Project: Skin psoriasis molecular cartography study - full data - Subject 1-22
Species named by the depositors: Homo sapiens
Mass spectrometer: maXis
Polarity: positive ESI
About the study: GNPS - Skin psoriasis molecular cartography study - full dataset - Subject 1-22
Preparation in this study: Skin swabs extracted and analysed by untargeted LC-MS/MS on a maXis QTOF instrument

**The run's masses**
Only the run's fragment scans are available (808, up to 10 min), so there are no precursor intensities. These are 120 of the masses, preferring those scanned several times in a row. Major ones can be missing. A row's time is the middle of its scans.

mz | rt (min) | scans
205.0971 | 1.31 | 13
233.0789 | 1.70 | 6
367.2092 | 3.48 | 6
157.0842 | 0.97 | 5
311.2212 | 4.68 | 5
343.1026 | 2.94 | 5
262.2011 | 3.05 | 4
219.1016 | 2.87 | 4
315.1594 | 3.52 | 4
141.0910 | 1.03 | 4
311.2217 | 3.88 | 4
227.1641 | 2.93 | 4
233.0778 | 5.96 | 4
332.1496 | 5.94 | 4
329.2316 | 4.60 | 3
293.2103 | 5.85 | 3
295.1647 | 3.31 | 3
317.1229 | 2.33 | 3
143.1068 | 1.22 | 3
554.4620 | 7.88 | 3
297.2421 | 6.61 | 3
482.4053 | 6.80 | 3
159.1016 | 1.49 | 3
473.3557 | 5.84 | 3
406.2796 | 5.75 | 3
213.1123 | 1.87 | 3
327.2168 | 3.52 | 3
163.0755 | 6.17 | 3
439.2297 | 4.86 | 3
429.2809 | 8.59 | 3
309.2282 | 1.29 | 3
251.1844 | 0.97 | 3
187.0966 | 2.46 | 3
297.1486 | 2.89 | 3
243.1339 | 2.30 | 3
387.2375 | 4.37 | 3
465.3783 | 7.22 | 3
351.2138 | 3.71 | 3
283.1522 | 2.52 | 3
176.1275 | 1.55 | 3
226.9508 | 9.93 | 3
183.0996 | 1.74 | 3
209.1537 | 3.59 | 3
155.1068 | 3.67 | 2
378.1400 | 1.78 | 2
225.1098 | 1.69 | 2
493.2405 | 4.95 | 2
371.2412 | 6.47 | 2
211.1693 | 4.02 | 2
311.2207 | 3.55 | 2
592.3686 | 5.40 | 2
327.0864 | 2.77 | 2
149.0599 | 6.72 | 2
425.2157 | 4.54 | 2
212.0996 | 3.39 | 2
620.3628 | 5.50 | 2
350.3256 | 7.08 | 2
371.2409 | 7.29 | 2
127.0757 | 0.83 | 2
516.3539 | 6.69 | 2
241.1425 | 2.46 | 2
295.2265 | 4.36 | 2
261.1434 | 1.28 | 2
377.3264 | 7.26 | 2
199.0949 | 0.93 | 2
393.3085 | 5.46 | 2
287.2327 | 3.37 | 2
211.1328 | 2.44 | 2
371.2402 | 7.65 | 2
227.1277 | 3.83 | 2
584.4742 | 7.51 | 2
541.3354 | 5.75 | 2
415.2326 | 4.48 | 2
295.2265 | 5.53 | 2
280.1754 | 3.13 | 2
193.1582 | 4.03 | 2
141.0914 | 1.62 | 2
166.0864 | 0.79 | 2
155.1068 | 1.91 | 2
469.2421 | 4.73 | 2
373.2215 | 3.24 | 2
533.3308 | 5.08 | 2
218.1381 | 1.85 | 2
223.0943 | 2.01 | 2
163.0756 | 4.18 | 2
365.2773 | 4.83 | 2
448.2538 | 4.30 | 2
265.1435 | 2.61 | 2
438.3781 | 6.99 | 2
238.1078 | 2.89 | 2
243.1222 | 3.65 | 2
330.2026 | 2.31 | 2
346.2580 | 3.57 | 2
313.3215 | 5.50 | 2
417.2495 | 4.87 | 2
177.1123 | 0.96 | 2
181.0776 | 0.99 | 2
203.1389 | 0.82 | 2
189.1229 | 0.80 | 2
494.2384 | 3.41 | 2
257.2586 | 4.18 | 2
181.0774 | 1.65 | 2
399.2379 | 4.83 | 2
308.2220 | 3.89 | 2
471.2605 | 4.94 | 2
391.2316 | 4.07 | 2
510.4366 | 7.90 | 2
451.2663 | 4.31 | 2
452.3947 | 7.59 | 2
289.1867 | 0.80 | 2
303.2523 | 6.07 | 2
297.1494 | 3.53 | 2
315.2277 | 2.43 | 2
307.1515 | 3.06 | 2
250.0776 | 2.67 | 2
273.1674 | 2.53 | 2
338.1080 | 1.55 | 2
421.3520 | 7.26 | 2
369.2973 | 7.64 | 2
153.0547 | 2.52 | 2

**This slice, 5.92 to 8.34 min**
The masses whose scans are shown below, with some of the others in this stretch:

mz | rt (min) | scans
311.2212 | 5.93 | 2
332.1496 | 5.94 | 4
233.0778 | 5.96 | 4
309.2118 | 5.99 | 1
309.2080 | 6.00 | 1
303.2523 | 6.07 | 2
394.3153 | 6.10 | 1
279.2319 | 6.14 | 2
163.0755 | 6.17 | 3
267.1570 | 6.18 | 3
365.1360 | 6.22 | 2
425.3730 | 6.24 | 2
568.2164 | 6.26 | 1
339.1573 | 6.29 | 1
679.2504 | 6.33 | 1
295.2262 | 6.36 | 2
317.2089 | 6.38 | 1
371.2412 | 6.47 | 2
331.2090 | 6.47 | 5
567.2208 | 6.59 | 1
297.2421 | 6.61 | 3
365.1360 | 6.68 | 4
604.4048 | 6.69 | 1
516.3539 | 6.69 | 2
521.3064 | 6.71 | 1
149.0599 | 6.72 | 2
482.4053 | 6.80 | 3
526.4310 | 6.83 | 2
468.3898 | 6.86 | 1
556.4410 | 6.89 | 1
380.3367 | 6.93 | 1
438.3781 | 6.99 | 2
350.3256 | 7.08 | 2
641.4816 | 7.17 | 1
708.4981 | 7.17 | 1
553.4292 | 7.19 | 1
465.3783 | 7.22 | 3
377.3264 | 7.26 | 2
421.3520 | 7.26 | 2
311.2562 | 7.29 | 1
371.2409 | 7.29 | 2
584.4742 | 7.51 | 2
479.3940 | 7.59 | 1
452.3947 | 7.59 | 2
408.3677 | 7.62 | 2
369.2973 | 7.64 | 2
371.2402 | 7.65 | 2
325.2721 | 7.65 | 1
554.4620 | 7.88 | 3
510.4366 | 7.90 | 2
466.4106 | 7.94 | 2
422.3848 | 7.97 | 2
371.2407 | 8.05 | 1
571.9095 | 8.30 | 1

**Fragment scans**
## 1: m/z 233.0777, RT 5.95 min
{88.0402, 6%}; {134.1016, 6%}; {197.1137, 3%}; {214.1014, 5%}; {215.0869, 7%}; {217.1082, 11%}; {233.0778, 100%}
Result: Tentative composition C11H14NaO4+. A better scan would help confirm this.

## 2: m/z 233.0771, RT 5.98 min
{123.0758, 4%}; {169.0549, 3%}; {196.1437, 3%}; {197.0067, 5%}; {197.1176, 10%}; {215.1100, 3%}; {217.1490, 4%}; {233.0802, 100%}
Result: Tentative composition C11H14NaO4+. A better scan would help confirm this.

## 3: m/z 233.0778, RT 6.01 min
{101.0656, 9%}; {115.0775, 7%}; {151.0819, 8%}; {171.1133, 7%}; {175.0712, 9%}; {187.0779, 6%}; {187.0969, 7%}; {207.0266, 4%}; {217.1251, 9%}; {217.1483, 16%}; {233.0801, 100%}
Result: Tentative composition C11H14NaO4+. A better scan would help confirm this.

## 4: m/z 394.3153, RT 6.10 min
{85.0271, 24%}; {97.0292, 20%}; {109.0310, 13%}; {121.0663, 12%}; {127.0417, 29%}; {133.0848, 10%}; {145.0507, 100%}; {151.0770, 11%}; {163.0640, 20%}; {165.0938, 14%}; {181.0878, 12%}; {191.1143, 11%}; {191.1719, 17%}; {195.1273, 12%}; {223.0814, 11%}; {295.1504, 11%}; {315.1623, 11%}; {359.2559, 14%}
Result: Likely formula C20H40O6 ([M+NH4]+, ion C20H44NO6+).

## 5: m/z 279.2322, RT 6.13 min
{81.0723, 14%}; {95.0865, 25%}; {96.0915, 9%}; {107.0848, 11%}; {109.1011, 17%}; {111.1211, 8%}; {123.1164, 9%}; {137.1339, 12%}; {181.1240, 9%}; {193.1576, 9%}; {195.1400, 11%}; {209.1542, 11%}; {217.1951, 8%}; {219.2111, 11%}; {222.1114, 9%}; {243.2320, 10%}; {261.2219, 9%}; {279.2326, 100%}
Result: Likely the lipid FA 18:3 (C18H30O2, [M+H]+).

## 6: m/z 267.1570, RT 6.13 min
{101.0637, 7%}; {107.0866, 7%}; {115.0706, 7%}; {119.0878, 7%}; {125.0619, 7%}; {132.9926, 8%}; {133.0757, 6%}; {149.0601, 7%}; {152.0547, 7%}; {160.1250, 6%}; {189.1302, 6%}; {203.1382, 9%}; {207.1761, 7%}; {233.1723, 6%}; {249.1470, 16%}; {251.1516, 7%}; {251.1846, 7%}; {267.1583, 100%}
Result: Tentative composition C15H23O4+. A better scan would help confirm this.

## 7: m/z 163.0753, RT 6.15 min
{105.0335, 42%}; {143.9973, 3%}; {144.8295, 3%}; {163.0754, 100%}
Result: Likely formula C10H10O2 ([M+H]+, ion C10H11O2+).
Chance of each structure for C10H10O2 [M+H]+:
- Allyl benzoate, C=CCOC(=O)c1ccccc1 (0.35)
- Benzoylacetone, CC(=O)CC(=O)c1ccccc1 (0.11)
- 1-(7-methoxycyclohepta-1,3,4,6-tetraen-1-yl)ethanone, COC1=CC=C=CC=C1C(C)=O (0.05)
- something else (0.49)
Fragment ions:
- m/z 105.0335 C7H5O+
- m/z 163.0754 C10H11O2+ precursor

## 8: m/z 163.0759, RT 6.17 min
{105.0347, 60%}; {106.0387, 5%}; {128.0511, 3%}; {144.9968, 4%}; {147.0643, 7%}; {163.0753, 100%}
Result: Likely formula C10H10O2 ([M+H]+, ion C10H11O2+).
Chance of each structure for C10H10O2 [M+H]+:
- Allyl benzoate, C=CCOC(=O)c1ccccc1 (0.35)
- 1-(7-methoxycyclohepta-1,3,4,6-tetraen-1-yl)ethanone, COC1=CC=C=CC=C1C(C)=O (0.08)
- Benzoylacetone, CC(=O)CC(=O)c1ccccc1 (0.08)
- something else (0.49)
Fragment ions:
- m/z 105.0347 C7H5O+
- m/z 163.0753 C10H11O2+ precursor

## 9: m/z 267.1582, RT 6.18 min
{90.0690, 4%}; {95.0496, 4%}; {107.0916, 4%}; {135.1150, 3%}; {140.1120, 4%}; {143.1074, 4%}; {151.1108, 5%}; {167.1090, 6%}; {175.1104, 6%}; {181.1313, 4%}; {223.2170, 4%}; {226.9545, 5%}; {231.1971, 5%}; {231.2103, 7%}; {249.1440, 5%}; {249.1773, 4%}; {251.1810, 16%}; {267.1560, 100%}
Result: Neutral losses: C5H8O4 to 135.1150. By mass alone: 143.1074 C8H15O2+.

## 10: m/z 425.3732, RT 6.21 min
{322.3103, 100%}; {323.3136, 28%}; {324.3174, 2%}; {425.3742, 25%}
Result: Tentatively CCCCCCCCC=CCCCCCCCC(=O)NCCC[N+](C)(C)CC(=O)[O-] or a related isomer (C25H48N2O3, [M+H]+).
Fragment ions:
- m/z 322.3103 C21H40NO+
- m/z 425.3742 C25H49N2O3+ precursor

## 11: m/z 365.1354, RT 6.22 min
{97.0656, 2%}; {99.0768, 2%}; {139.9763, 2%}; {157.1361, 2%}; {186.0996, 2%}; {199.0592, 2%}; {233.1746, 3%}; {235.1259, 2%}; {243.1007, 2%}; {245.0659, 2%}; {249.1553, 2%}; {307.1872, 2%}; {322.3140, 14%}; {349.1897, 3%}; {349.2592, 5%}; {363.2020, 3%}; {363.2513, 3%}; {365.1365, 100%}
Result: Tentative composition C20H22NaO5+. A better scan would help confirm this.

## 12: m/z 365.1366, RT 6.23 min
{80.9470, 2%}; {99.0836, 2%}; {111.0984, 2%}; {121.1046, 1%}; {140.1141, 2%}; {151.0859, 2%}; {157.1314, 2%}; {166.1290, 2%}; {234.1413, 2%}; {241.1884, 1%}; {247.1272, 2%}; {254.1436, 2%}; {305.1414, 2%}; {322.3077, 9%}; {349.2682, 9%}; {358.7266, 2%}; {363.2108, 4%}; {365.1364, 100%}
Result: Tentative composition C20H22NaO5+. A better scan would help confirm this.

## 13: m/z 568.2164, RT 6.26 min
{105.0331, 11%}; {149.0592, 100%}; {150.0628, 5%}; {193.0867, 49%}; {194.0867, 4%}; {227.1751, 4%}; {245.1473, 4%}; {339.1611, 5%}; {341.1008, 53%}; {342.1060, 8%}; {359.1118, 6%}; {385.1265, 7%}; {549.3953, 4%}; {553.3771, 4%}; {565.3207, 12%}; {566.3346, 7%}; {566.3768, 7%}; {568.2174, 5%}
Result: Likely formula C30H30O10 ([M+NH4]+, ion C30H34NO10+). Likely class: Benzene and substituted derivatives.
Chance of each structure for C30H30O10 [M+NH4]+:
- O=C(OCCOCCOC(=O)c1ccccc1C(=O)OCCOCCOC(=O)c1ccccc1)c1ccccc1 (in silico) (0.15)
- O=C(OCCOCCOC(=O)c1ccc(C(=O)OCCOCCOC(=O)c2ccccc2)cc1)c1ccccc1 (in silico) (0.06)
- something else (0.79)
Fragment ions:
- m/z 105.0331 C7H5O+
- m/z 149.0592 C9H9O2+
- m/z 193.0867 C11H13O3+
- m/z 341.1008 C19H17O6+
- m/z 359.1118 C19H19O7+
- m/z 385.1265 C21H21O7+
- m/z 568.2174 C30H34NO10+ precursor

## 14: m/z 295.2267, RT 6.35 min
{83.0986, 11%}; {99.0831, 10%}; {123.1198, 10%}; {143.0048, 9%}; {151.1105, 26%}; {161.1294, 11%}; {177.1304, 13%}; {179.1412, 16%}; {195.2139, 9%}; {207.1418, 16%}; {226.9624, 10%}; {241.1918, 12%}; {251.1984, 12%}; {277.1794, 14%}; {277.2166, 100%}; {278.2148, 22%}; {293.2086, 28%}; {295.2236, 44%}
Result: Ion formula C18H31O3+; adduct and structure open.

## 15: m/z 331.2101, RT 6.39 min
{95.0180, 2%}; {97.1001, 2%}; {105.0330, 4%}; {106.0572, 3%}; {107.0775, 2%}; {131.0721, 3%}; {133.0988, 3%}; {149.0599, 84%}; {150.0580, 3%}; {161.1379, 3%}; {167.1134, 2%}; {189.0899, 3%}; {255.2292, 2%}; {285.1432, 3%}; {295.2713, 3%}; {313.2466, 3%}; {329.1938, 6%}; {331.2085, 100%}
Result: Unknown.

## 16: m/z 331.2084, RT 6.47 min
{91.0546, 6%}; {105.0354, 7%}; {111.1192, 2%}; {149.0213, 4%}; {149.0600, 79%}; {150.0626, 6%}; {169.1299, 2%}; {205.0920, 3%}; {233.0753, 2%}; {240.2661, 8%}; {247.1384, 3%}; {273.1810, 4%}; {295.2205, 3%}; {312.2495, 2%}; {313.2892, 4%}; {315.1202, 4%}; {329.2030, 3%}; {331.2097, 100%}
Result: By mass alone: 91.0546 C7H7+.

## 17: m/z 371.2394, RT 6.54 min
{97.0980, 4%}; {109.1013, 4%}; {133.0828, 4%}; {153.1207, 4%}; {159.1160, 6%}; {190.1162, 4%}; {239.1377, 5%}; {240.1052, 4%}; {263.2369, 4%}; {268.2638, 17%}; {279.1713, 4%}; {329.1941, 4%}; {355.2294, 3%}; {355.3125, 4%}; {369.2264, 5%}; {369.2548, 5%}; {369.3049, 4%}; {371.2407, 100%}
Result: Neutral losses: C3H6 to 329.1941. By mass alone: 109.1013 C8H13+.

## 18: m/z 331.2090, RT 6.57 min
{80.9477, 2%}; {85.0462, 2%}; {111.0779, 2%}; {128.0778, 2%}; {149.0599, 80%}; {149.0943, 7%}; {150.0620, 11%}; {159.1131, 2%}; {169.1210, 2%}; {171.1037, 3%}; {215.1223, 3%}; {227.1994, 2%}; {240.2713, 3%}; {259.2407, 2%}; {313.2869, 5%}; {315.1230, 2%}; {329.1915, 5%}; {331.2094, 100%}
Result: Unknown.

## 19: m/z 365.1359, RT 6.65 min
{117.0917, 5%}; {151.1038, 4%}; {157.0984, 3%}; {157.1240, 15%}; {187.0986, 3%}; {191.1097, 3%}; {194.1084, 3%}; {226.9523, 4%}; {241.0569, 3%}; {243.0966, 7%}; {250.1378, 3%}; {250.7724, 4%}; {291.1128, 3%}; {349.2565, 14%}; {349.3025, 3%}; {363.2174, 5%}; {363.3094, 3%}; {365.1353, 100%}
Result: Tentative composition C20H22NaO5+.

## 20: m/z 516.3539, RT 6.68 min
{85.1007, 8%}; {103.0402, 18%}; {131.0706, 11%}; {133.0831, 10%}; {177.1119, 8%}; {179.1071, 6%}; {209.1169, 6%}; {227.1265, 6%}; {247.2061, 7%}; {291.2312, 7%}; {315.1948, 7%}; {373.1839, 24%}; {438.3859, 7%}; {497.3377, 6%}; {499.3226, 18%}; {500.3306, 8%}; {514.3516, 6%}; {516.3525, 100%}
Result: By mass alone: 85.1007 C6H13+.

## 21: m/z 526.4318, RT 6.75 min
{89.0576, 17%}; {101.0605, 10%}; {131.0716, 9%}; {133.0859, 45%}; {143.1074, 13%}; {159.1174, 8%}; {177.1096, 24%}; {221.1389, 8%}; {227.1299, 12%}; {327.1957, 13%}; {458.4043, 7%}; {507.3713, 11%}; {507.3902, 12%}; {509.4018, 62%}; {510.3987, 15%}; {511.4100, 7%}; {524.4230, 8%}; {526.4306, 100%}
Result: Tentative composition C27H60NO8+. Likely class: Organooxygen compounds. A better scan would help confirm this.
Fragment ions:
- m/z 101.0605 C5H9O2+
- m/z 143.1074 C8H15O2+
- m/z 159.1174 C12H15+
- m/z 509.4018 C27H57O8+
- m/z 510.3987 C26H56NO8+
- m/z 526.4306 C27H60NO8+ precursor

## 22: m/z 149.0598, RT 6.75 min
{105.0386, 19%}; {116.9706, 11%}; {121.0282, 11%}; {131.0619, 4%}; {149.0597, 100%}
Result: Ion formula C9H9O2+; adduct and structure open. A better scan would help confirm this.

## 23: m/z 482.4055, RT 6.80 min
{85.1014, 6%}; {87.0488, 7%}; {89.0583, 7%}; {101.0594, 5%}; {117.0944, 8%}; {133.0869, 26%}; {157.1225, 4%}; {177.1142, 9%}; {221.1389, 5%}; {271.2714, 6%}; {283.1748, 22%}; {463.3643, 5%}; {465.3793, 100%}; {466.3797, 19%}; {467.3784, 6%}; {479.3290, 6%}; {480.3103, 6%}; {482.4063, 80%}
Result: Likely formula C25H52O7 ([M+NH4]+, ion C25H56NO7+). Likely class: Organooxygen compounds.
Chance of each structure for C25H52O7 [M+NH4]+:
- CCCCCCCCCCCCCOCCOCCOCCOCCOCCOCCO (0.33)
- CC(C)CCCCCCCCCCOCCOCCOCCOCCOCCOCCO (0.15)
- something else (0.52)
Fragment ions:
- m/z 85.1014 C6H13+
- m/z 101.0594 C5H9O2+
- m/z 157.1225 C9H17O2+
- m/z 283.1748 C12H27O7+
- m/z 465.3793 C25H53O7+
- m/z 482.4063 C25H56NO7+ precursor

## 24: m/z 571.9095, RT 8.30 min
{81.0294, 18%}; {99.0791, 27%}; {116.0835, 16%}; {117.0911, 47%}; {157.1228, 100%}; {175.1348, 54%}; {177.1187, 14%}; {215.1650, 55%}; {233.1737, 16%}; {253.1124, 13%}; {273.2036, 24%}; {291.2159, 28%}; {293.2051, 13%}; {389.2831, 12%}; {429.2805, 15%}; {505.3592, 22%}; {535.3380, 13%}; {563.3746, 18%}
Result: By mass alone: 157.1228 C9H17O2+.

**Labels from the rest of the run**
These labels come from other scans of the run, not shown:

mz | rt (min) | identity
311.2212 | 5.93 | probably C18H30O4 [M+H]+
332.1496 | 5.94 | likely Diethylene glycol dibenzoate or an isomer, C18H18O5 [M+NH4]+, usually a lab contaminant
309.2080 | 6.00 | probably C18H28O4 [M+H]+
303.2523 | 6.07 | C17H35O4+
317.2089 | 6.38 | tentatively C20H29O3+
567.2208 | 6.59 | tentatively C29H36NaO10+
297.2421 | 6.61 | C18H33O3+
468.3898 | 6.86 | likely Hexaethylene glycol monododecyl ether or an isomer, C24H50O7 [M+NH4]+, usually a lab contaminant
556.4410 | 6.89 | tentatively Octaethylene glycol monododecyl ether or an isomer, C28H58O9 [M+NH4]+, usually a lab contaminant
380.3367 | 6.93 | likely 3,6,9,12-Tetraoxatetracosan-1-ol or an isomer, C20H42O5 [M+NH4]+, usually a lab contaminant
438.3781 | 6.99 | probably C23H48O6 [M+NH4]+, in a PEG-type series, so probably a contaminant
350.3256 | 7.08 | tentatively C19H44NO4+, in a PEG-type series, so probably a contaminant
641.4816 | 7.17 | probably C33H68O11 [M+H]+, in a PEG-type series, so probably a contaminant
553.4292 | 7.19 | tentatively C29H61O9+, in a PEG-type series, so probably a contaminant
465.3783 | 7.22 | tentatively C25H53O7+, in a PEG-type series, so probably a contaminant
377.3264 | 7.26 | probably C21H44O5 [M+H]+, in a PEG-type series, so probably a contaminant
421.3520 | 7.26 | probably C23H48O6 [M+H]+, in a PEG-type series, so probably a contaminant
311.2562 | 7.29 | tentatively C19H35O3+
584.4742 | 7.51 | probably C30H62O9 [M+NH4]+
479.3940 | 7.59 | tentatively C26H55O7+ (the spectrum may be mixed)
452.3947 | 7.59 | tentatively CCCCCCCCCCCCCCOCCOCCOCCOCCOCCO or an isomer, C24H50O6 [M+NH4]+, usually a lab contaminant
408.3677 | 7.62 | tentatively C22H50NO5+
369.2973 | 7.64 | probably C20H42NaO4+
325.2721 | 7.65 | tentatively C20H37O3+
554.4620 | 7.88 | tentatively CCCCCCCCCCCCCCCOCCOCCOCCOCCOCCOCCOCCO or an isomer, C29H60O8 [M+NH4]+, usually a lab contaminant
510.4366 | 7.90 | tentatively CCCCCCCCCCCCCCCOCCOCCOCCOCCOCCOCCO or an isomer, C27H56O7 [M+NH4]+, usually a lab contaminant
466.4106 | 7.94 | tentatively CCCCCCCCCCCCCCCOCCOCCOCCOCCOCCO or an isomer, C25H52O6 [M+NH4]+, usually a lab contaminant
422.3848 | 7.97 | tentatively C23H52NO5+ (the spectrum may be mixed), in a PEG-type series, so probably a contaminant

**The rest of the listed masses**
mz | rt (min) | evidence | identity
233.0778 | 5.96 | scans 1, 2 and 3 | tentatively C11H14NaO4+
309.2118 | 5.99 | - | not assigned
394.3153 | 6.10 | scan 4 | probably C20H40O6 [M+NH4]+
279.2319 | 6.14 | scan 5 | likely FA 18:3, C18H30O2 [M+H]+
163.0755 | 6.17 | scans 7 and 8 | probably C10H10O2 [M+H]+
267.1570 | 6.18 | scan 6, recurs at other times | tentatively C15H23O4+ (perhaps background, or a peak's tail)
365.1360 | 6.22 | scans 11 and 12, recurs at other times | tentatively C20H22NaO5+ (perhaps background, or a peak's tail)
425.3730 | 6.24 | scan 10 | tentatively CCCCCCCCC=CCCCCCCCC(=O)NCCC[N+](C)(C)CC(=O)[O-] or an isomer, C25H48N2O3 [M+H]+, usually a lab contaminant
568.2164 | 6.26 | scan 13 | probably C30H30O10 [M+NH4]+
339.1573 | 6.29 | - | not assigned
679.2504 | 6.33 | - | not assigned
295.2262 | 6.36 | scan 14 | probably C18H31O3+
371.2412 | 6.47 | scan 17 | not assigned
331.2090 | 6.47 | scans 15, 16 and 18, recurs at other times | not assigned (perhaps background, or a peak's tail)
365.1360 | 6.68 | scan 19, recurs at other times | tentatively C20H22NaO5+ (perhaps background, or a peak's tail)
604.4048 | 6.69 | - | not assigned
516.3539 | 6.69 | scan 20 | not assigned
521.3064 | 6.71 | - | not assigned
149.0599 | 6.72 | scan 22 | probably C9H9O2+
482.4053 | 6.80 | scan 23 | probably C25H52O7 [M+NH4]+, in a PEG-type series, so probably a contaminant
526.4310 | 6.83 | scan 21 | tentatively C27H60NO8+, in a PEG-type series, so probably a contaminant
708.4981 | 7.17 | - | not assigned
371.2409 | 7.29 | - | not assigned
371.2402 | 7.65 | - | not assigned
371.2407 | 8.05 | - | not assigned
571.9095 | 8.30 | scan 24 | not assigned